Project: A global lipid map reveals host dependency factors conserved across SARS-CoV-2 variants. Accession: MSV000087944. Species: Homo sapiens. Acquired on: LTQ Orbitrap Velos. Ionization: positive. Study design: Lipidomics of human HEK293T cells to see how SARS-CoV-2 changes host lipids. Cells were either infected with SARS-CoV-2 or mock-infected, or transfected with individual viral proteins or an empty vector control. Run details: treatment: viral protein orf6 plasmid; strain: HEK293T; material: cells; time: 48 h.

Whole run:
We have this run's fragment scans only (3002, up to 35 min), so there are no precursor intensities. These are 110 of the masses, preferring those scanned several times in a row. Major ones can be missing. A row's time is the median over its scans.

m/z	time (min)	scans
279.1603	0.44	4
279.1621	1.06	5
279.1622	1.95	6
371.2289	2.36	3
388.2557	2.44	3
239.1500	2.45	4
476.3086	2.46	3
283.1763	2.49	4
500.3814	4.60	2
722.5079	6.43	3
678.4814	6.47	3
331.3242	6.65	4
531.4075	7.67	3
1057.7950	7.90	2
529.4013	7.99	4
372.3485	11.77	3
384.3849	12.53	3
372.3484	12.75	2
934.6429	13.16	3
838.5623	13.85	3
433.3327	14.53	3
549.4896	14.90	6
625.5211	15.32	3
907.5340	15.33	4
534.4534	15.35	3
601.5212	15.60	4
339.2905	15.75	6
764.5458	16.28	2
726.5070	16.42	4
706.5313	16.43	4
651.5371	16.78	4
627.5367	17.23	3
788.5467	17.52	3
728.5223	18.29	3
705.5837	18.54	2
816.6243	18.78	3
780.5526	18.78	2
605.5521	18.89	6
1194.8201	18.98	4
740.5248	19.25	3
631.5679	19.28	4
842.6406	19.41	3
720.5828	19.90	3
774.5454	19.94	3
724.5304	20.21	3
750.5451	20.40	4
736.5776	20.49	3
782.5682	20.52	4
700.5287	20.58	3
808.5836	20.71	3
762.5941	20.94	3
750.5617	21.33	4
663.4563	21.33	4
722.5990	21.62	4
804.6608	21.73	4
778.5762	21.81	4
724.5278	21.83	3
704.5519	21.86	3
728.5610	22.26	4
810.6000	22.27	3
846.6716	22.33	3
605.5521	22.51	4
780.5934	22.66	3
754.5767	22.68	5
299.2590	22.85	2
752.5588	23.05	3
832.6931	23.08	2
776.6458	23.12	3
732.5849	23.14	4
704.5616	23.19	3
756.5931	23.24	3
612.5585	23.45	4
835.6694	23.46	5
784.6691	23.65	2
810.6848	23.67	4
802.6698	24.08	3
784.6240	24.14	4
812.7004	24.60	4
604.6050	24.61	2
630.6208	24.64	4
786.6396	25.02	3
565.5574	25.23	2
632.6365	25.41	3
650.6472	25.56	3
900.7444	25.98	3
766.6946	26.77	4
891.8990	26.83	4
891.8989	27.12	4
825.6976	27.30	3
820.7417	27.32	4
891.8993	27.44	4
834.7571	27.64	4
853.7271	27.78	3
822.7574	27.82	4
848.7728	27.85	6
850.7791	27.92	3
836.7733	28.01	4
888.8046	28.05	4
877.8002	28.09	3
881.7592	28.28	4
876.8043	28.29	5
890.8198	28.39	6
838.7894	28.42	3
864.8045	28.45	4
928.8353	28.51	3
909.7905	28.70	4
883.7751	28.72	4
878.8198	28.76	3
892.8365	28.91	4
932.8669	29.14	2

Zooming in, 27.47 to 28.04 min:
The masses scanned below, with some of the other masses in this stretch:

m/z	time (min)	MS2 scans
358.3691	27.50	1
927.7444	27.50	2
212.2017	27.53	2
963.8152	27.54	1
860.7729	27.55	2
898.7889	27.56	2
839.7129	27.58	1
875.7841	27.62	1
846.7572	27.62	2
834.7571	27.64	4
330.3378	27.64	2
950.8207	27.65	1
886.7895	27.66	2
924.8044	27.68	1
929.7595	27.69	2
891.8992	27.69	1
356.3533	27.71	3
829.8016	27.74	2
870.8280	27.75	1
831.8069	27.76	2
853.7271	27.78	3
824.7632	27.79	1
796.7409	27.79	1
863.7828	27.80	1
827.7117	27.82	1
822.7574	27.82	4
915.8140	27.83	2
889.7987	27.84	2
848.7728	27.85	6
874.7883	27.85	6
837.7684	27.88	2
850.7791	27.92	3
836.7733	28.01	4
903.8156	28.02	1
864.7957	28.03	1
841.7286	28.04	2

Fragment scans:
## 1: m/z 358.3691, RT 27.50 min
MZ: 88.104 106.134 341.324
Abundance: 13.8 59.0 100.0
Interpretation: Composition C22H48NO2+; not identified further.

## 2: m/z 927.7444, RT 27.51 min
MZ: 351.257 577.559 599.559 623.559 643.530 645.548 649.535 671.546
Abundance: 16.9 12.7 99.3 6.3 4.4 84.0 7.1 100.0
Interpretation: Composition C59H100NaO6+; not identified further. Class: Glycerolipids. This scan alone may not settle the call.
Peak assignments: m/z 649.535 C45H70NaO+; m/z 643.530 C39H72NaO5+; m/z 599.559 C44H71+; m/z 577.559 C38H73O3+

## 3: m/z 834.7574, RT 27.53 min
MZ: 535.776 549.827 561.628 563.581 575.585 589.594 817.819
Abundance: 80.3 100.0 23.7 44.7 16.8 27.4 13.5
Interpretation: Best ion formula, uncertain: C52H100NO6+. Much of the strong signal is not assigned to this ion.

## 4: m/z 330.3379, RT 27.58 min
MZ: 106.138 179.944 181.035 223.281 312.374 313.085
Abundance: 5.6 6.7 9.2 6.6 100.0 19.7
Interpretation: Best ion formula, uncertain: C20H44NO2+. Much of the strong signal is not assigned to this ion.

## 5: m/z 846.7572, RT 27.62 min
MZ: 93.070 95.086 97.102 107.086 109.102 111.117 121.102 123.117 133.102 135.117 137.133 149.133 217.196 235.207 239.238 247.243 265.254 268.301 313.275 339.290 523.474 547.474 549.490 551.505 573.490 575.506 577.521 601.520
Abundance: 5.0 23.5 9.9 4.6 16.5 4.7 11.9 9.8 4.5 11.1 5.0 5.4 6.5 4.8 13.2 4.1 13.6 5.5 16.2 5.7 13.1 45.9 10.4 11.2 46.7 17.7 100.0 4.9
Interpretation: triacylglycerol; TG 50:3; C53H96O6; [M+NH4]+.
Peak assignments: m/z 601.520 C39H69O4+; m/z 577.521 C37H69O4+; m/z 575.506 C37H67O4+; m/z 573.490 C37H65O4+; m/z 551.505 C35H67O4+; m/z 549.490 C35H65O4+; m/z 547.474 C35H63O4+; m/z 523.474 C33H63O4+; m/z 339.290 C21H39O3+; m/z 313.275 C19H37O3+; m/z 268.301 C18H38N+; m/z 265.254 C18H33O+; m/z 247.243 C18H31+; m/z 239.238 C16H31O+; m/z 235.207 C16H27O+; m/z 217.196 C16H25+; m/z 149.133 C11H17+; m/z 137.133 C10H17+; m/z 135.117 C10H15+; m/z 133.102 C10H13+; m/z 123.117 C9H15+; m/z 121.102 C9H13+; m/z 111.117 C8H15+; m/z 109.102 C8H13+; m/z 107.086 C8H11+; m/z 97.102 C7H13+; m/z 95.086 C7H11+; m/z 93.070 C7H9+

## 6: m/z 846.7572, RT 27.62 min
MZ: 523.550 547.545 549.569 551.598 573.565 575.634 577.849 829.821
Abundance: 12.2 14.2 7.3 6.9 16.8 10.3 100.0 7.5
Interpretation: Best ion formula, uncertain: C53H100NO6+. This scan alone may not settle the call. Much of the strong signal is not assigned to this ion.

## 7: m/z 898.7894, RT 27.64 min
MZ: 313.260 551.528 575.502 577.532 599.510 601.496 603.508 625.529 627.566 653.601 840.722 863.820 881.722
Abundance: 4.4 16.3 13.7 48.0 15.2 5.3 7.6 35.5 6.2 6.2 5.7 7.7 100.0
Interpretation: Composition C57H104NO6+; not identified further. This scan alone may not settle the call.

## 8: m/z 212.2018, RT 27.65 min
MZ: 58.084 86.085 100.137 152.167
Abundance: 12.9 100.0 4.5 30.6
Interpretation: Best ion formula, uncertain: C13H26NO+. Much of the strong signal is not assigned to this ion.

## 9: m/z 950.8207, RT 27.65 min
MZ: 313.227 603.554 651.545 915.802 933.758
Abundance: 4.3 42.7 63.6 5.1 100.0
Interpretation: Composition C61H108NO6+; not identified further.
Peak assignments: m/z 651.545 C39H73NO6+•; m/z 603.554 C43H71O+

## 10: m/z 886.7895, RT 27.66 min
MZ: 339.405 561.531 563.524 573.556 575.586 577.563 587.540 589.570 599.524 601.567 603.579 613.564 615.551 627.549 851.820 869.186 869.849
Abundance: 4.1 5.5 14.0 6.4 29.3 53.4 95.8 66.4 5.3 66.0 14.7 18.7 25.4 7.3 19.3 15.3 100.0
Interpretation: Best ion formula, uncertain: C56H104NO6+.

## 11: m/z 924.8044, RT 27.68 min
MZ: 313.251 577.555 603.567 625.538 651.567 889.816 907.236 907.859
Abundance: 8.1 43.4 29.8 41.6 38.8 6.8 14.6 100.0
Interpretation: Best ion formula, uncertain: C59H106NO6+.

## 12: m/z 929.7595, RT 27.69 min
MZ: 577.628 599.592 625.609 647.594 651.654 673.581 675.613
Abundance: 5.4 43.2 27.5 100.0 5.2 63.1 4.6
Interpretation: Composition C59H102NaO6+; not identified further. This scan alone may not settle the call.

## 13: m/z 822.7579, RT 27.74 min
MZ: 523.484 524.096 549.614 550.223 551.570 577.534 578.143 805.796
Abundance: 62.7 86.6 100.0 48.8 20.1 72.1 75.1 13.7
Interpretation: Composition C51H100NO6+; not identified further. This scan alone may not settle the call. Much of the strong signal is not assigned to this ion.

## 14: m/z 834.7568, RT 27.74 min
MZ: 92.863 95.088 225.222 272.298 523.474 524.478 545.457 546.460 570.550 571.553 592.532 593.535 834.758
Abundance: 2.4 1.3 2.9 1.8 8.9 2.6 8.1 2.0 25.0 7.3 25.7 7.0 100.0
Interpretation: Best ion formula, uncertain: C52H100NO6+. This scan alone may not settle the call.

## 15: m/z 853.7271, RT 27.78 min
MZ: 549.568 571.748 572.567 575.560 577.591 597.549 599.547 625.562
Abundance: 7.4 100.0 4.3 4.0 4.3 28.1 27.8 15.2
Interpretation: Composition C53H98NaO6+; not identified further. This scan alone may not settle the call. Much of the strong signal is not assigned to this ion.

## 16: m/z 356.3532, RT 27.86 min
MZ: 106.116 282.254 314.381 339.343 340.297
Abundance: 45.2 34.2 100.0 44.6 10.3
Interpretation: Composition C22H46NO2+; not identified further.

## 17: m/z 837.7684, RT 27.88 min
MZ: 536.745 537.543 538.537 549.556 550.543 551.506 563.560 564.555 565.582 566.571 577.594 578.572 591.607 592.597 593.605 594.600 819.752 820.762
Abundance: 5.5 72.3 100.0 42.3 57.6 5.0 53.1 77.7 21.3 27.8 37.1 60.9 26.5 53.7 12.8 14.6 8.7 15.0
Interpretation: Best ion formula, uncertain: C51H101N2O6+. This ion alone may not settle the call.

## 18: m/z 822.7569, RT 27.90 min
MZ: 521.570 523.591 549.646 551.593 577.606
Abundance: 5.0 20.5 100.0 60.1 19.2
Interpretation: Best ion formula, uncertain: C51H100NO6+. This scan alone may not settle the call.

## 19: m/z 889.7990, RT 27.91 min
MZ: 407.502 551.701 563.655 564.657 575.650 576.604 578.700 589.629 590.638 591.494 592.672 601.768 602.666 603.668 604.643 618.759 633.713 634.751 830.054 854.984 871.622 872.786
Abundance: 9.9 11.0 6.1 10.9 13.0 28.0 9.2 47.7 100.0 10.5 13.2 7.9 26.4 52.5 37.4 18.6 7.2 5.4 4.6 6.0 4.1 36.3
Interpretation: Best ion formula, uncertain: C55H105N2O6+. This ion alone may not settle the call.
Peak assignments: m/z 604.643 C41H82NO+; m/z 589.629 C41H81O+; m/z 575.650 C41H83+

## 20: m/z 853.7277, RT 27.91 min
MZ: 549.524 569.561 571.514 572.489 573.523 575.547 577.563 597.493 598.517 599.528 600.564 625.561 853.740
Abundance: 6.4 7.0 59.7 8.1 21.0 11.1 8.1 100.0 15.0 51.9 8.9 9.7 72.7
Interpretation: Composition C53H98NaO6+; not identified further. This scan alone may not settle the call.

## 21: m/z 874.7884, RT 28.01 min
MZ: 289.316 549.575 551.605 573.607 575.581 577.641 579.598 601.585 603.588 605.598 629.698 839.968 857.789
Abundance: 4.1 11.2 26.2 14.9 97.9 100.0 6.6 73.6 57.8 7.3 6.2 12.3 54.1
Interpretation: Best ion formula, uncertain: C55H104NO6+.

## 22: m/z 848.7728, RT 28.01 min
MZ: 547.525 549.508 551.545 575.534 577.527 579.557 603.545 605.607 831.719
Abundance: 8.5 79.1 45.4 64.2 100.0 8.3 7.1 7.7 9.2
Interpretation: Composition C53H102NO6+; not identified further.

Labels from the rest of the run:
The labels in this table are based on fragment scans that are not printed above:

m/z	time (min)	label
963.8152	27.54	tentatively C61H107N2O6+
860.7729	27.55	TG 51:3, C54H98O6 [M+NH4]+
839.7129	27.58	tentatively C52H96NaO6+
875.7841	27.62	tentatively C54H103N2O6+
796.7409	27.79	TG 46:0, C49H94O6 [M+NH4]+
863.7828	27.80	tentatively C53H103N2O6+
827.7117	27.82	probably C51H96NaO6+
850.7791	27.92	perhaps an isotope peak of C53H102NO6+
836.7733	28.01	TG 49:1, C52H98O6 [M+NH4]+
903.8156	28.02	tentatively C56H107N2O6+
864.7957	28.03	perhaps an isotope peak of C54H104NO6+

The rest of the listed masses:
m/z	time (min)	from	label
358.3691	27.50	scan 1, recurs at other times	probably C22H48NO2+ (perhaps background, or a peak's tail)
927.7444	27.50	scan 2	probably C59H100NaO6+
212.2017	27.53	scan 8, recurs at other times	tentatively C13H26NO+ (the spectrum may be mixed) (perhaps background, or a peak's tail)
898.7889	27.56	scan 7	probably C57H104NO6+
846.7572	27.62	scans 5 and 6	TG 50:3, C53H96O6 [M+NH4]+
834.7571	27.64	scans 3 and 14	tentatively C52H100NO6+ (the spectrum may be mixed)
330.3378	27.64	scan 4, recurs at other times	tentatively C20H44NO2+ (the spectrum may be mixed) (perhaps background, or a peak's tail)
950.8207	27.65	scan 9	C61H108NO6+
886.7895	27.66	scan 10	tentatively C56H104NO6+
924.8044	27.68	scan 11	tentatively C59H106NO6+
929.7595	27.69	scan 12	probably C59H102NaO6+
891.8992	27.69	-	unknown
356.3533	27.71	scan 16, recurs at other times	probably C22H46NO2+ (perhaps background, or a peak's tail)
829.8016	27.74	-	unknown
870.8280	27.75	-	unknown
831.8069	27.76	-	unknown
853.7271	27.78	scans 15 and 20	probably C53H98NaO6+ (the spectrum may be mixed)
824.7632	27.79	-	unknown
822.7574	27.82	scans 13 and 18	probably C51H100NO6+ (the spectrum may be mixed)
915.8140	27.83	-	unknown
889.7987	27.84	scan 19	tentatively C55H105N2O6+
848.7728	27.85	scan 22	probably C53H102NO6+
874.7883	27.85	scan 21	tentatively C55H104NO6+
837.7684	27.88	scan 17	tentatively C51H101N2O6+
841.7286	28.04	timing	probably [M+Na]+ of the molecule that gives 836.7733 (TG 49:1)

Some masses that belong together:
- At 28.01 min, 2 masses probably come from one molecule, TG 49:1 (C52H98O6): 836.7733 [M+NH4]+ and 841.7286 [M+Na]+.